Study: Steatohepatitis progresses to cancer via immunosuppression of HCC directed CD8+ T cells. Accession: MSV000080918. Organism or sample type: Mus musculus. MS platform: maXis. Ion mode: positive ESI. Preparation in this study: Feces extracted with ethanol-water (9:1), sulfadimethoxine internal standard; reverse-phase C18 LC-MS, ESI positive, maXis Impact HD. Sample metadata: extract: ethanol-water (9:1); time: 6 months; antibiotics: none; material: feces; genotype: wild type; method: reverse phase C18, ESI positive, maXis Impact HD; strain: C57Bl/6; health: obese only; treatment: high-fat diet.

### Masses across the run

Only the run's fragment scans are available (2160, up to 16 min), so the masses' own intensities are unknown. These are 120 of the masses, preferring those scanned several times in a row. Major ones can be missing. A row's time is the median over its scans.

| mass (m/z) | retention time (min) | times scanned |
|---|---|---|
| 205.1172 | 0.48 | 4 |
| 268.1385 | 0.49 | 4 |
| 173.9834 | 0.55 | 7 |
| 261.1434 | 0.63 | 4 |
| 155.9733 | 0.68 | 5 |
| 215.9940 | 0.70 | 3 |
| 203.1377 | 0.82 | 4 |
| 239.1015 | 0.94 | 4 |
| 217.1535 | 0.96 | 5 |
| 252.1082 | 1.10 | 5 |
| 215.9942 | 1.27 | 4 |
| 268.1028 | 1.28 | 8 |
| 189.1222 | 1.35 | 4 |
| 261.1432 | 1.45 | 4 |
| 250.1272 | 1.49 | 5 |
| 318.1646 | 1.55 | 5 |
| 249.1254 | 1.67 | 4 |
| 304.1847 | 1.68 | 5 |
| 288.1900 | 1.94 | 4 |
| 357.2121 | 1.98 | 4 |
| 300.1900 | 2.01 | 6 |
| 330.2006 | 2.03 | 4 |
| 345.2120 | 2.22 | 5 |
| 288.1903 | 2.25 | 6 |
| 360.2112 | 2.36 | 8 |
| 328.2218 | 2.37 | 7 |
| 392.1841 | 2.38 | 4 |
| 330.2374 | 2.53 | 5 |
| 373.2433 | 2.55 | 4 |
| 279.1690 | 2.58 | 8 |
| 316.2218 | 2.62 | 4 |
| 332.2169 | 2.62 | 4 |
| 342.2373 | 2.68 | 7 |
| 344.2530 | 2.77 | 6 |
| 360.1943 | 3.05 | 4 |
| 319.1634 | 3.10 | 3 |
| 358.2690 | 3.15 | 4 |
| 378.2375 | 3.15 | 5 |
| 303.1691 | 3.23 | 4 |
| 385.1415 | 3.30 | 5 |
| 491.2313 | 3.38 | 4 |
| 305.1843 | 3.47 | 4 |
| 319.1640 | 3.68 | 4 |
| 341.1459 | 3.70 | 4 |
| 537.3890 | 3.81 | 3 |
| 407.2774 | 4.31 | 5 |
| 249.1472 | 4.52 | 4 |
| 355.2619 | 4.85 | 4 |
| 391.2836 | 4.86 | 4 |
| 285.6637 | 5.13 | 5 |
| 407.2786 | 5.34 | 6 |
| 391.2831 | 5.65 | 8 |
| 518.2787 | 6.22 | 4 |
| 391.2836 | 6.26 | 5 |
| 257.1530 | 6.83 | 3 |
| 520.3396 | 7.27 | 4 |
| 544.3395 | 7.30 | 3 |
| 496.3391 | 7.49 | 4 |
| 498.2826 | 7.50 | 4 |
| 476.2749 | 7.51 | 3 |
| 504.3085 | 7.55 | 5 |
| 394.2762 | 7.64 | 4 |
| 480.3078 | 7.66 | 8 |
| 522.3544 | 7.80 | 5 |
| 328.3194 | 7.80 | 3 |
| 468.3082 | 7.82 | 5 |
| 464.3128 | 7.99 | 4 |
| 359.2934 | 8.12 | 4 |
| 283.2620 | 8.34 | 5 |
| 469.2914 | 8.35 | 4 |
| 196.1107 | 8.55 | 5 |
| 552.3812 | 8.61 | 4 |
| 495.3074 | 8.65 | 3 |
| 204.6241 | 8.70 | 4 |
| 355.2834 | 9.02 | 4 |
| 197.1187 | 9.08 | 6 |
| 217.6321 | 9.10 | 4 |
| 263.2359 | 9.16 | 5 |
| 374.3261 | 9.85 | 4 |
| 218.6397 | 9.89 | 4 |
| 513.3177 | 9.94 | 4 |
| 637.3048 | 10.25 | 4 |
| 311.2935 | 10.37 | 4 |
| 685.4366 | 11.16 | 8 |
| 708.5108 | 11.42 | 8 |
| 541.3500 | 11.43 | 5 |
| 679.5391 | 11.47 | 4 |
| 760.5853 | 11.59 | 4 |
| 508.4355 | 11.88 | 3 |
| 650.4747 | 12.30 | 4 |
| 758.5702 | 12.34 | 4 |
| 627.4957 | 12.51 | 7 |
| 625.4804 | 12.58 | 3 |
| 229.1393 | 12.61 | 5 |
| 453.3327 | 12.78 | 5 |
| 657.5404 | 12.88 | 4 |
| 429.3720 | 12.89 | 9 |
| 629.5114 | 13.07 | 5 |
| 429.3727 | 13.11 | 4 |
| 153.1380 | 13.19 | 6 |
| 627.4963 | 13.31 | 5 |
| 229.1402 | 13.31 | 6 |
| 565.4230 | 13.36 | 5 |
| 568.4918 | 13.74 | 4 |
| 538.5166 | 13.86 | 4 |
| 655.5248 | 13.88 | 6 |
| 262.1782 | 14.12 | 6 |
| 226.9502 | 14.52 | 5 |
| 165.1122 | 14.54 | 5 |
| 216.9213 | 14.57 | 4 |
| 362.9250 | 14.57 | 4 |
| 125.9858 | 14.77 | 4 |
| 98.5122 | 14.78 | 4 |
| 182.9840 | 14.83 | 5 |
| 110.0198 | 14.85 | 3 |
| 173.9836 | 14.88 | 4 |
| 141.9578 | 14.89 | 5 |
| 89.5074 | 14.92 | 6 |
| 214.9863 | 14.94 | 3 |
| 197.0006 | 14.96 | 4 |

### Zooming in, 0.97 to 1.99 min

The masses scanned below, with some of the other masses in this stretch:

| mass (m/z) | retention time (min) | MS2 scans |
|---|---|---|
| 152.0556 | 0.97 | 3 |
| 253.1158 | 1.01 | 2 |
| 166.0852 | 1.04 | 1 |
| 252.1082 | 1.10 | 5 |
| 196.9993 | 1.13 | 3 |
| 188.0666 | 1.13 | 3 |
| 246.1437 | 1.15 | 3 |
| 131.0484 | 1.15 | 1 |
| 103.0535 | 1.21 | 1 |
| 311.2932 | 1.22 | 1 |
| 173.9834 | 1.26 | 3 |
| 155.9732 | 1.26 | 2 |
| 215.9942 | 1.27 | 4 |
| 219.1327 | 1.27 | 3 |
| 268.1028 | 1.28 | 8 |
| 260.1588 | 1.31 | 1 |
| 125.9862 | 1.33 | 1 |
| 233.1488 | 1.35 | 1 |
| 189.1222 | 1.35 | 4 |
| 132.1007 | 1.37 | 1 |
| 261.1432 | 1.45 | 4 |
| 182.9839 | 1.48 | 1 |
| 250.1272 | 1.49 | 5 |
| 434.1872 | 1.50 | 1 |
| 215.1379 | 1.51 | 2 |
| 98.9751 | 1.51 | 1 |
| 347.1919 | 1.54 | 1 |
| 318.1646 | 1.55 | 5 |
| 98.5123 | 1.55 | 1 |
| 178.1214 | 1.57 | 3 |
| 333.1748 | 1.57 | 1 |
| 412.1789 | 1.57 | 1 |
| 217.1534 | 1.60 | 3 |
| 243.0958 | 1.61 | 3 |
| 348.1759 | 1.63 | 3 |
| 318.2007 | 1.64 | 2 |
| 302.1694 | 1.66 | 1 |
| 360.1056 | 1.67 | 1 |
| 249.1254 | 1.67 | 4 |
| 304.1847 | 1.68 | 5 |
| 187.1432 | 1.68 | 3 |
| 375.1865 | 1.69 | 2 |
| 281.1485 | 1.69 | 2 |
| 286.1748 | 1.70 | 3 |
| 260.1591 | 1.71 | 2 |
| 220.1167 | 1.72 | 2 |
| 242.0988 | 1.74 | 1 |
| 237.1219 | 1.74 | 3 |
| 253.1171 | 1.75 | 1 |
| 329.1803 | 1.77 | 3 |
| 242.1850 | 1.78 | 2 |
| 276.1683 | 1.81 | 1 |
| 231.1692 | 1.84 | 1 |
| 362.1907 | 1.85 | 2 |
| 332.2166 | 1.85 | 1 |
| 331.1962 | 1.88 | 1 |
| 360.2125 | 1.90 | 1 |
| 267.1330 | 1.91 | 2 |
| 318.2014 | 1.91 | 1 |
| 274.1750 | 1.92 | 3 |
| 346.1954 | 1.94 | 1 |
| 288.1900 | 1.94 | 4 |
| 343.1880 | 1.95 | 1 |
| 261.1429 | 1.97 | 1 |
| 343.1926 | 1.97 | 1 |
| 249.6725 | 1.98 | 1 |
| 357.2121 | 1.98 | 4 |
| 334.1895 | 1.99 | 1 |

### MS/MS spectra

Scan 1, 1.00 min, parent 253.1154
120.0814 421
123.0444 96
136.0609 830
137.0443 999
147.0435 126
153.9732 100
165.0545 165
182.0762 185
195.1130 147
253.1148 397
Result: Ion formula probably C12H17N2O4+. A better scan would help confirm this.
Candidates for C12H16N2O4 [M+H]+, with the chance of each: H-Phe-Ser-OH, NC(Cc1ccccc1)C(=O)NC(CO)C(=O)O (0.10) | other (0.90)
Annotated peaks: 120.0814 C8H10N+ | 123.0444 C7H7O2+ | 136.0609 C4H10NO4+ | 147.0435 C9H7O2+ | 165.0545 C9H9O3+ loss of C3H8N2O | 195.1130 C10H15N2O2+ loss of C2H2O2 | 253.1148 C12H17N2O4+ precursor

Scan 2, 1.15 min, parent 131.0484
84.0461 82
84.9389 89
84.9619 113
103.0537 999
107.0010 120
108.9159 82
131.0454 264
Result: Ion C9H7O+, likely [M+H]+ of C9H6O; structure open.
Candidates for C9H8O2 [M+H-H2O]+, with the chance of each: Cinnamic acid, O=C(O)C=Cc1ccccc1 (0.18) | other (0.82)
Annotated peaks: 103.0537 C8H7+ loss of CO

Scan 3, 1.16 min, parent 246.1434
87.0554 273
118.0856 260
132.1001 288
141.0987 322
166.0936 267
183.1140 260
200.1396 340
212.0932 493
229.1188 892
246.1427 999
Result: Tentatively Asparaginyl-Isoleucine, CCC(C)C(NC(=O)C(N)CC(N)=O)C(=O)O or a related isomer (C10H19N3O4, [M+H]+). Class: Carboxylic acids and derivatives.
Candidates for C10H19N3O4 [M+H]+, with the chance of each: Asparaginyl-Isoleucine, CCC(C)C(NC(=O)C(N)CC(N)=O)C(=O)O (0.43) | Asn-Leu, CC(C)CC(NC(=O)C(N)CC(N)=O)C(=O)O (0.05) | other (0.52)
Annotated peaks: 87.0554 C3H7N2O+ | 118.0856 C5H12NO2+ | 132.1001 C6H14NO2+ | 200.1396 C9H18N3O2+ loss of CH2O2 | 229.1188 C10H17N2O4+ loss of NH3 | 246.1427 C10H20N3O4+ precursor

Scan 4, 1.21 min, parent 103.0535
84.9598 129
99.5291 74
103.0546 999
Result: Composition C8H7+; not identified further. May be an in-source fragment.

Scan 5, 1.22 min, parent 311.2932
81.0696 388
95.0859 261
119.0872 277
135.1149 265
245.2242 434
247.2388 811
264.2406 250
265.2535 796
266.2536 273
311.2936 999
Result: Composition C20H39O2+; not identified further. Much of the strong signal is not assigned to this ion.

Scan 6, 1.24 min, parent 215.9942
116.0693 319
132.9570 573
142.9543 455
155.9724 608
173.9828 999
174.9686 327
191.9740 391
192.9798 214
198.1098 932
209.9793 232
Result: Likely inorganic or metal-containing ion. A better scan would help confirm this.

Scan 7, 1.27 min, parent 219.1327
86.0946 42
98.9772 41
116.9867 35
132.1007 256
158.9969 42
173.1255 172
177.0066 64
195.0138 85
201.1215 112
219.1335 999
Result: Composition C9H19N2O4+; not identified further. A better scan would help confirm this.

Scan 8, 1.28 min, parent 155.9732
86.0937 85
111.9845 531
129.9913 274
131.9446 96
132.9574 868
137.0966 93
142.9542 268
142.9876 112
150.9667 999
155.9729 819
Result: Likely inorganic or metal-containing ion.

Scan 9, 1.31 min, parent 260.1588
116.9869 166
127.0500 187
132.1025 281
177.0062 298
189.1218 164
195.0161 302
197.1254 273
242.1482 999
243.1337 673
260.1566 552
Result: Mass differences fit H2O to 242.1482. Small ions: 132.1025 C6H14NO2+. Formula: undetermined. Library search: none.

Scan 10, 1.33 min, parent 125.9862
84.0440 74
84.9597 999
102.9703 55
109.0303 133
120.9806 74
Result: Probably not a sample metabolite as such: calcium adduct ion, CaC3H4NO2+.

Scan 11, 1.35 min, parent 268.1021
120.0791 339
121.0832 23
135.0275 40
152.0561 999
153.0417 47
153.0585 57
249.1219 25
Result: Tentatively 2'-Deoxyguanosine, N=c1nc(O)c2ncn(C3CC(O)C(CO)O3)c2[nH]1 (C10H13N5O4, [M+H]+). Class: Purine nucleosides.
Candidates for C10H13N5O4 [M+H]+, with the chance of each: 2'-Deoxyguanosine, N=c1nc(O)c2ncn(C3CC(O)C(CO)O3)c2[nH]1 (0.59) | Nc1nc(=O)c2ncn(C3OC(CO)CC3O)c2[nH]1 (0.04) | other (0.37)
Annotated peaks: 120.0791 C8H10N+ | 152.0561 C5H6N5O+

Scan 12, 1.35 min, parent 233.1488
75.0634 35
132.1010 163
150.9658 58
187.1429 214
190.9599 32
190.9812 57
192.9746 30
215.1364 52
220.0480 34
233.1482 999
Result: Ion C10H21N2O4+, likely [M+H]+ of C10H20N2O4; structure open.

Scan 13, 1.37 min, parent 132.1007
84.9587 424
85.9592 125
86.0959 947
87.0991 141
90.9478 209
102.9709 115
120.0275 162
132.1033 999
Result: Mass differences fit CH2O2 to 86.0959. Small ions: 86.0959 C5H12N+. Often a marker: 86.0959 (leucine or isoleucine immonium); isomers are possible. Formula: undetermined. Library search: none.

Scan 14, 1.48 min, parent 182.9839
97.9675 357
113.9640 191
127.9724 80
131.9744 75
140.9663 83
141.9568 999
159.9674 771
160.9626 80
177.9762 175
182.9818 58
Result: Likely inorganic or metal-containing ion.

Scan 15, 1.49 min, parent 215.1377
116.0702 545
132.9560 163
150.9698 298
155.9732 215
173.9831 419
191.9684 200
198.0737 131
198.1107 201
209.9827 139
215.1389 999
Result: Ion formula probably C10H19N2O3+. A better scan would help confirm this.

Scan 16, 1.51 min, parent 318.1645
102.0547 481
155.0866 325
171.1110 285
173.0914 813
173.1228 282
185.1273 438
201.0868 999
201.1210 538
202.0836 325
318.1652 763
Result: Ion formula probably C13H24N3O6+.
Annotated peaks: 102.0547 C4H8NO2+ | 171.1110 C8H15N2O2+ | 173.0914 C7H13N2O3+ | 185.1273 C9H17N2O2+ | 201.0868 C8H13N2O4+ | 201.1210 C9H17N2O3+ | 318.1652 C13H24N3O6+ precursor

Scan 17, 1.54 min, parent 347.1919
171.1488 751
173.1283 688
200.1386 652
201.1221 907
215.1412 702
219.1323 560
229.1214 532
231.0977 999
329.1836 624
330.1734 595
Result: Ion C14H27N4O6+, likely [M+H]+ of C14H26N4O6; structure open. Class: Polypeptides. A better scan would help confirm this.
Annotated peaks: 171.1488 C9H19N2O+ | 173.1283 C8H17N2O2+ | 200.1386 C9H18N3O2+ | 201.1221 C9H17N2O3+ | 219.1323 C9H19N2O4+ | 231.0977 C9H15N2O5+

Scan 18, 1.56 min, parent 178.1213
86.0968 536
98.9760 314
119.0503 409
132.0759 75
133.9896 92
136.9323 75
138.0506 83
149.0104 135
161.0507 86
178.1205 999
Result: Ion formula probably C11H16NO+.

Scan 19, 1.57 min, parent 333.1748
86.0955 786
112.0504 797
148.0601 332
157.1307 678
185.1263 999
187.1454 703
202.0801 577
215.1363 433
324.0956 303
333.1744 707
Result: Ion formula probably C13H25N4O6+. A better scan would help confirm this.
Candidates for C13H24N4O6 [M+H]+, with the chance of each: Ser-Asn-Ile, CCC(C)C(NC(=O)C(CC(N)=O)NC(=O)C(N)CO)C(=O)O (0.13) | Ser-Asn-Leu, CC(C)CC(NC(=O)C(CC(N)=O)NC(=O)C(N)CO)C(=O)O (0.12) | Asn-Ser-Ile, CCC(C)C(NC(=O)C(CO)NC(=O)C(N)CC(N)=O)C(=O)O (0.03) | Asn-Ser-Leu, CC(C)CC(NC(=O)C(CO)NC(=O)C(N)CC(N)=O)C(=O)O (0.03) | other (0.69)
Annotated peaks: 86.0955 C5H12N+ | 112.0504 C4H6N3O+ | 148.0601 C5H10NO4+ | 185.1263 C9H17N2O2+ | 202.0801 C7H12N3O4+ | 333.1744 C13H25N4O6+ precursor

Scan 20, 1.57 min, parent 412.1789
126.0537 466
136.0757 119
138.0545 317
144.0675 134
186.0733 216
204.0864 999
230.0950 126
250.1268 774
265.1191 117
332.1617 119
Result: Ion C16H30NO11+, likely [M+H]+ of C16H29NO11; structure open. Class: Organooxygen compounds.
Candidates for C16H29NO11 [M+H]+, with the chance of each: CCOC1OC(CO)C(O)C(OC2OC(CO)C(O)C(O)C2O)C1NC(C)=O (in silico) (0.13) | CCOC1OC(CO)C(O)C(OC2OC(CO)C(O)C(O)C2NC(C)=O)C1O (0.08) | other (0.79)
Annotated peaks: 126.0537 C6H8NO2+ | 136.0757 C8H10NO+ | 138.0545 C7H8NO2+ | 204.0864 C8H14NO5+ | 250.1268 C10H20NO6+

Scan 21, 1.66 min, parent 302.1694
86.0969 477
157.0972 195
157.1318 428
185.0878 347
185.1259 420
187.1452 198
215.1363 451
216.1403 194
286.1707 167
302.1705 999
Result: Ion formula probably C13H24N3O5+. This ion alone may not settle the call.

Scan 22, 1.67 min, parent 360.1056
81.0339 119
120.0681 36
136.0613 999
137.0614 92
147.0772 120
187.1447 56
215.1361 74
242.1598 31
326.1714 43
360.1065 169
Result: Ion formula probably C12H19N5O6P+.
Candidates for C12H18N5O6P [M+H]+, with the chance of each: CCC1OC(n2cnc3c(N)ncnc32)C(O)C1OP(=O)(O)OC (0.15) | COC1C(C)OC(n2cnc3c(N)ncnc32)C1OP(=O)(O)OC (0.06) | other (0.79)
Annotated peaks: 81.0339 C5H5O+ | 136.0613 C5H6N5+ | 147.0772 C5H11N2O3+ | 187.1447 C9H19N2O2+ | 360.1065 C12H19N5O6P+ precursor

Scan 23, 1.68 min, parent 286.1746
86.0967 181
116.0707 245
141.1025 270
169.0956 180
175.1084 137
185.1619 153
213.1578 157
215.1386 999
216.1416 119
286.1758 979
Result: Ion formula probably C13H24N3O4+. A better scan would help confirm this.
Candidates for C13H23N3O4 [M+H]+, with the chance of each: CC(C)CC(N)C(=O)NCC(=O)N1CCCC1C(=O)O (0.14) | Ile-Gly-Pro, CCC(C)C(N)C(=O)NCC(=O)N1CCCC1C(=O)O (0.08) | other (0.78)
Annotated peaks: 86.0967 C5H12N+ | 116.0707 C5H10NO2+ | 141.1025 C7H13N2O+ | 169.0956 C8H13N2O2+ | 175.1084 C7H15N2O3+ | 213.1578 C11H21N2O2+ loss of C2H3NO2 | 215.1386 C10H19N2O3+ loss of C3H5NO | 286.1758 C13H24N3O4+ precursor

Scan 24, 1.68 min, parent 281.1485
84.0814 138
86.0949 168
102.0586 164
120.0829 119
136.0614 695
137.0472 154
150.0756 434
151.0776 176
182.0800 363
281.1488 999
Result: Ion C14H21N2O4+, likely [M+H]+ of C14H20N2O4; structure open. A better scan would help confirm this.
Candidates for C14H20N2O4 [M+H]+, with the chance of each: Tyrosyl-Valine, CC(C)C(NC(=O)C(N)Cc1ccc(O)cc1)C(=O)O (0.13) | other (0.87)
Annotated peaks: 84.0814 C5H10N+ | 86.0949 C5H12N+ | 150.0756 C5H12NO4+ | 182.0800 C9H12NO3+ loss of C5H9NO | 281.1488 C14H21N2O4+ precursor

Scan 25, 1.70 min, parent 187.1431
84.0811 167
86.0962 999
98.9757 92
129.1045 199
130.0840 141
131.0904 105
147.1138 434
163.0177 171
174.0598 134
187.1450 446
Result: Composition C9H19N2O2+; not identified further. A better scan would help confirm this.

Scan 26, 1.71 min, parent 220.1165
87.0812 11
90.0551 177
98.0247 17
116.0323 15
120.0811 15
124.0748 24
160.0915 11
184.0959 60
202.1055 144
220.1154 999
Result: [M+H]+, C9H17NO5, CC(C)(CO)C(O)C(=O)NCCC(=O)O, pantothenic acid [level 2].
Annotated peaks: 87.0812 C5H11O+ | 90.0551 C3H8NO2+ | 124.0748 C7H10NO+ | 184.0959 C9H14NO3+ loss of 2 H2O | 202.1055 C9H16NO4+ loss of H2O | 220.1154 C9H18NO5+ precursor

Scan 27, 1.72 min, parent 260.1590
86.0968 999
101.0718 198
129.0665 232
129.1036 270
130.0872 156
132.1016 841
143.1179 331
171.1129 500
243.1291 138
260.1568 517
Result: Formula candidates: C11H22N3O4+, score 0.93. If right, neutral C11H21N3O4, [M+H]+. Assuming C11H22N3O4+: fragments: 171.1129 C8H15N2O2+, 143.1179 C7H15N2O+, 132.1016 C6H14NO2+, 129.0665 C5H9N2O2+, 101.0718 C4H9N2O+, 86.0968 C5H12N+. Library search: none.

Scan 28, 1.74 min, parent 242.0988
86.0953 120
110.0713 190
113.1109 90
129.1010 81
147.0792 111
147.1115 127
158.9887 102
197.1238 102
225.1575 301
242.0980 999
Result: Elutes with scan 26, and the two masses fit one molecule, C9H17NO5, as [M+H]+ there and [M+Na]+ here. That would make the ion C9H17NNaO5+.

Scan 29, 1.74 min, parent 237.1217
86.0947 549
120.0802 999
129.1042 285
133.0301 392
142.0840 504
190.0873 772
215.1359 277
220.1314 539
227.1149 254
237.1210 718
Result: Composition C12H17N2O3+; not identified further. A better scan would help confirm this.

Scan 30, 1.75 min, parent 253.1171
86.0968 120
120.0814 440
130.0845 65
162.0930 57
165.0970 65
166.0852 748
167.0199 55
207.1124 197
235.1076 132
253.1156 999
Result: [M+H]+ of C12H16N2O4; probably Ser-phe, NC(CO)C(=O)NC(Cc1ccccc1)C(=O)O or a near isomer. Class: Carboxylic acids and derivatives.
Annotated peaks: 86.0968 C5H12N+ | 120.0814 C8H10N+ | 130.0845 C6H12NO2+ | 166.0852 C9H12NO2+ loss of C3H5NO2 | 207.1124 C11H15N2O2+ loss of CH2O2 | 235.1076 C12H15N2O3+ loss of H2O | 253.1156 C12H17N2O4+ precursor

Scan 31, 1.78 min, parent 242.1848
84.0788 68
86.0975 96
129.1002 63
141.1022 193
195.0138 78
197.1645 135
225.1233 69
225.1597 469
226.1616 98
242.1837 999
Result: Ion C12H24N3O2+, likely [M+H]+ of C12H23N3O2; structure open. A better scan would help confirm this.
Candidates for C12H25N3O3 [M+H-H2O]+, with the chance of each: H-Lys-Leu-OH, CC(C)CC(NC(=O)C(N)CCCCN)C(=O)O (0.17) | other (0.83)
Annotated peaks: 141.1022 C7H13N2O+ | 197.1645 C11H21N2O+ loss of CH3NO | 225.1597 C12H21N2O2+ loss of NH3 | 242.1837 C12H24N3O2+ precursor

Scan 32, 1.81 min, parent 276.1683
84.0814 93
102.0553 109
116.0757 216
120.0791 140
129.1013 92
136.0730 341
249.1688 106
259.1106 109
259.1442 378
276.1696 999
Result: Composition C15H22N3O2+; not identified further. A better scan would help confirm this.

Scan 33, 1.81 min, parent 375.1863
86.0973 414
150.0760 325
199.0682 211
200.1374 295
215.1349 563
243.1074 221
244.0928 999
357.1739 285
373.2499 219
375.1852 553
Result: Ion C15H27N4O7+, likely [M+H]+ of C15H26N4O7; structure open. A better scan would help confirm this.
Annotated peaks: 86.0973 C5H12N+ | 150.0760 C5H12NO4+ | 200.1374 C9H18N3O2+ | 243.1074 C9H15N4O4+ | 244.0928 C9H14N3O5+ | 357.1739 C15H25N4O6+ loss of H2O | 375.1852 C15H27N4O7+ precursor

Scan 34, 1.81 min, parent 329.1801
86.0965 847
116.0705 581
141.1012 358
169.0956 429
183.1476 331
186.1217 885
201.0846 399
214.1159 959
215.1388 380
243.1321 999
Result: Ion formula probably C14H25N4O5+.
Annotated peaks: 86.0965 C5H12N+ | 116.0705 C5H10NO2+ | 141.1012 C7H13N2O+ | 169.0956 C8H13N2O2+ | 183.1476 C10H19N2O+ | 186.1217 C8H16N3O2+ | 201.0846 C8H13N2O4+ | 215.1388 C10H19N2O3+ | 243.1321 C11H19N2O4+ loss of C3H6N2O

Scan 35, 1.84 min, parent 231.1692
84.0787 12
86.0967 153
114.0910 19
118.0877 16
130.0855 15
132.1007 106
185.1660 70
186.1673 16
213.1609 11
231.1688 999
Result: Ion C11H23N2O3+, likely [M+H]+ of C11H22N2O3; structure open. Class: Carboxylic acids and derivatives. A better scan would help confirm this.
Annotated peaks: 86.0967 C5H12N+ | 114.0910 C6H12NO+ | 130.0855 C6H12NO2+ | 132.1007 C6H14NO2+ loss of C5H9NO | 231.1688 C11H23N2O3+ precursor

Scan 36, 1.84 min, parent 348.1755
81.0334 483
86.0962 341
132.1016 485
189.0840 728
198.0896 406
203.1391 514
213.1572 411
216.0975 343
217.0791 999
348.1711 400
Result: Ion formula probably C14H26N3O7+.
Candidates for C14H25N3O7 [M+H]+, with the chance of each: Ser-Glu-Ile, CCC(C)C(NC(=O)C(CCC(=O)O)NC(=O)C(N)CO)C(=O)O (0.14) | Ser-Glu-Leu, CC(C)CC(NC(=O)C(CCC(=O)O)NC(=O)C(N)CO)C(=O)O (0.13) | Glu-Ser-Ile, CCC(C)C(NC(=O)C(CO)NC(=O)C(N)CCC(=O)O)C(=O)O (0.09) | Thr-Asp-Ile, CCC(C)C(NC(=O)C(CC(=O)O)NC(=O)C(N)C(C)O)C(=O)O (0.07) | Glu-Ser-Leu, CC(C)CC(NC(=O)C(CO)NC(=O)C(N)CCC(=O)O)C(=O)O (0.05) | other (0.52)
Annotated peaks: 81.0334 C5H5O+ | 86.0962 C5H12N+ | 132.1016 C6H14NO2+ | 198.0896 C13H12NO+ | 203.1391 C9H19N2O3+ | 213.1572 C11H21N2O2+ | 216.0975 C8H14N3O4+ | 348.1711 C14H26N3O7+ precursor

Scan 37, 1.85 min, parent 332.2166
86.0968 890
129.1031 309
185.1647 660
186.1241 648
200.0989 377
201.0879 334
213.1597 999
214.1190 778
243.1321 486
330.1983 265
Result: Ion C15H30N3O5+, likely [M+H]+ of C15H29N3O5; structure open. A better scan would help confirm this.
Annotated peaks: 86.0968 C5H12N+ | 129.1031 C6H13N2O+ | 185.1647 C10H21N2O+ | 213.1597 C11H21N2O2+ | 243.1321 C11H19N2O4+ loss of C4H11NO

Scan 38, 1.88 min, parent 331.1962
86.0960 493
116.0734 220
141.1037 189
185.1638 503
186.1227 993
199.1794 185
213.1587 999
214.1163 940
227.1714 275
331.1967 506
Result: Ion C14H27N4O5+, likely [M+H]+ of C14H26N4O5; structure open. A better scan would help confirm this.
Annotated peaks: 86.0960 C5H12N+ | 185.1638 C10H21N2O+ | 186.1227 C8H16N3O2+ | 199.1794 C11H23N2O+ | 213.1587 C11H21N2O2+ | 214.1163 C9H16N3O3+ | 331.1967 C14H27N4O5+ precursor

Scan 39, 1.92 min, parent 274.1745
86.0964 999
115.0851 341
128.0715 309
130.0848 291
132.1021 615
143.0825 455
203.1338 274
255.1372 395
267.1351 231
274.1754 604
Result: Ion formula probably C12H24N3O4+. A better scan would help confirm this.

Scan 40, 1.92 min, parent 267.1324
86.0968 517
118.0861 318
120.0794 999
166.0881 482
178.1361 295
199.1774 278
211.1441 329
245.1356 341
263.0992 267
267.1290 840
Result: Small ions: 118.0861 C5H12NO2+, 86.0968 C5H12N+. Often a marker: 86.0968 (leucine or isoleucine immonium); isomers are possible. Formula: undetermined. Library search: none.

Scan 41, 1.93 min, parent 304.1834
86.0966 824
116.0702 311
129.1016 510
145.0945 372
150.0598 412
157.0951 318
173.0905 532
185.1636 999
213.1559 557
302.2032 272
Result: Small ions: 86.0966 C5H12N+. Often a marker: 86.0966 (leucine or isoleucine immonium); isomers are possible. Formula: undetermined. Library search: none.

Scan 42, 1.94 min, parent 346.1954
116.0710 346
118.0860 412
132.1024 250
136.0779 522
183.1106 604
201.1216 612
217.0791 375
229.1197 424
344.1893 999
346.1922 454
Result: Ion C15H28N3O6+, likely [M+H]+ of C15H27N3O6; structure open. A better scan would help confirm this.
Annotated peaks: 116.0710 C5H10NO2+ | 118.0860 C5H12NO2+ | 132.1024 C6H14NO2+ | 183.1106 C9H15N2O2+ | 201.1216 C9H17N2O3+ | 346.1922 C15H28N3O6+ precursor

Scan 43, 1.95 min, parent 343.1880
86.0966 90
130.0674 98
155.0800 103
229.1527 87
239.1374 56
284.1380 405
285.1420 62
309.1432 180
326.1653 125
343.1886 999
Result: Small ions: 86.0966 C5H12N+. Often a marker: 86.0966 (leucine or isoleucine immonium); isomers are possible. Formula: undetermined. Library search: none.

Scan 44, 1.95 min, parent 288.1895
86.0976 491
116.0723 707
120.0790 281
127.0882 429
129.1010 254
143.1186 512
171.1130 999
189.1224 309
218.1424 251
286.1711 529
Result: Ion formula probably C13H26N3O4+. A better scan would help confirm this.

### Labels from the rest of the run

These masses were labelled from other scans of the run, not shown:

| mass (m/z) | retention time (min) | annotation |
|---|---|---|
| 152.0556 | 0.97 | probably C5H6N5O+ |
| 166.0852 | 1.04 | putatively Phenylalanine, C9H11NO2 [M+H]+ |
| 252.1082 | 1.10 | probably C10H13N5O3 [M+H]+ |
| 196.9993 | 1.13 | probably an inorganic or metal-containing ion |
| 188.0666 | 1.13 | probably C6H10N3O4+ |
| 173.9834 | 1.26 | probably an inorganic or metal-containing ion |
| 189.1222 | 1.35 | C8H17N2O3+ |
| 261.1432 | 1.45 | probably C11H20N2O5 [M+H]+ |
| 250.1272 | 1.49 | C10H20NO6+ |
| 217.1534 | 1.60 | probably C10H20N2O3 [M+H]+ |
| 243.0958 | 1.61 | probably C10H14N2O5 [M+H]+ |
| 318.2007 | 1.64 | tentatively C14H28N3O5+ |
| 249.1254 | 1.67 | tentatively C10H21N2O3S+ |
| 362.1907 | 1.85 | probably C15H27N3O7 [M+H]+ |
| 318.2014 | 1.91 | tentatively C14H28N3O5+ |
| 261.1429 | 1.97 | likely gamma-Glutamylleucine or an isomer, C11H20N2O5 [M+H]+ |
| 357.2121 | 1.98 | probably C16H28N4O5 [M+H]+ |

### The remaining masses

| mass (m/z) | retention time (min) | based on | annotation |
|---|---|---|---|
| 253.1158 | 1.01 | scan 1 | tentatively C12H17N2O4+ |
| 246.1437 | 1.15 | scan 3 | tentatively Asparaginyl-Isoleucine or an isomer, C10H19N3O4 [M+H]+ |
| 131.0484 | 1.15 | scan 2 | probably C9H6O [M+H]+ |
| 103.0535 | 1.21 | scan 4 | probably C8H7+ |
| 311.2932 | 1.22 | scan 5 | probably C20H39O2+ (the spectrum may be mixed) |
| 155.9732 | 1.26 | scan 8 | probably an inorganic or metal-containing ion |
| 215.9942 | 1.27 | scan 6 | probably an inorganic or metal-containing ion |
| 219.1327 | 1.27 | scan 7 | probably C9H19N2O4+ |
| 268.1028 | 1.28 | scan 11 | tentatively 2'-Deoxyguanosine, C10H13N5O4 [M+H]+ |
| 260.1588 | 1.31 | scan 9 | unlabelled |
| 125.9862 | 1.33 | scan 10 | probably a calcium adduct ion |
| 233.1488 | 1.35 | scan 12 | probably C10H20N2O4 [M+H]+ |
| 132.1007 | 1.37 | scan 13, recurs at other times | unlabelled (perhaps background, or a peak's tail) |
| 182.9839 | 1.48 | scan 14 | probably an inorganic or metal-containing ion |
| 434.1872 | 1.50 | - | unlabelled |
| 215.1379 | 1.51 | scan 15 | tentatively C10H19N2O3+ |
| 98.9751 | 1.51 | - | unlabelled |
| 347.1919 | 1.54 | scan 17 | probably C14H26N4O6 [M+H]+ |
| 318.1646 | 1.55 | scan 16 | tentatively C13H24N3O6+ |
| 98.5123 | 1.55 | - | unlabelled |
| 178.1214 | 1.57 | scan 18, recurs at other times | tentatively C11H16NO+ (perhaps background, or a peak's tail) |
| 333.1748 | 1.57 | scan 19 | tentatively C13H25N4O6+ |
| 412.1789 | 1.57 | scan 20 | probably C16H29NO11 [M+H]+ |
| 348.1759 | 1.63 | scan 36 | tentatively C14H26N3O7+ |
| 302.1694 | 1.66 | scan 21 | tentatively C13H24N3O5+ |
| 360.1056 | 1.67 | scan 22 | tentatively C12H19N5O6P+ |
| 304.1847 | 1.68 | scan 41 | unlabelled |
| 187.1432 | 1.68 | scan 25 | probably C9H19N2O2+ |
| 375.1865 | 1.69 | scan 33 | probably C15H26N4O7 [M+H]+ |
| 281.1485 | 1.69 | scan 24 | probably C14H20N2O4 [M+H]+ |
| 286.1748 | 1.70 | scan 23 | tentatively C13H24N3O4+ |
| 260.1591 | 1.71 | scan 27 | unlabelled |
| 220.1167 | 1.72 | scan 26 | putatively pantothenic acid, C9H17NO5 [M+H]+ |
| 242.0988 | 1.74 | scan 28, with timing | probably [M+Na]+ of the molecule that gives 220.1167 (putatively pantothenic acid) |
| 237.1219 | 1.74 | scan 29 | probably C12H17N2O3+ |
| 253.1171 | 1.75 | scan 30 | likely Ser-phe or an isomer, C12H16N2O4 [M+H]+ |
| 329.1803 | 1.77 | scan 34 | tentatively C14H25N4O5+ |
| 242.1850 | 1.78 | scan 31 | probably C12H23N3O2 [M+H]+ |
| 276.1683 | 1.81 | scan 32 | probably C15H22N3O2+ |
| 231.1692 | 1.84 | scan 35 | probably C11H22N2O3 [M+H]+ |
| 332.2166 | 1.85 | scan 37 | probably C15H29N3O5 [M+H]+ |
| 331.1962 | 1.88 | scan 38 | probably C14H26N4O5 [M+H]+ |
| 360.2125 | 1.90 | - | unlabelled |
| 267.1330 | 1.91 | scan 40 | unlabelled |
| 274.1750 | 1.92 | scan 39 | tentatively C12H24N3O4+ |
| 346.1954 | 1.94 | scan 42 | probably C15H27N3O6 [M+H]+ |
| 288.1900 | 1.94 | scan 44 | tentatively C13H26N3O4+ |
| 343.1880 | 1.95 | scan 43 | unlabelled |
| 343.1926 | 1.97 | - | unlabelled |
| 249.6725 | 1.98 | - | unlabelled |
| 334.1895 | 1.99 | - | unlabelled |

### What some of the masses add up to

- At 1.72 min, 2 masses probably come from one molecule, putatively pantothenic acid (C9H17NO5): 220.1167 [M+H]+ and 242.0988 [M+Na]+.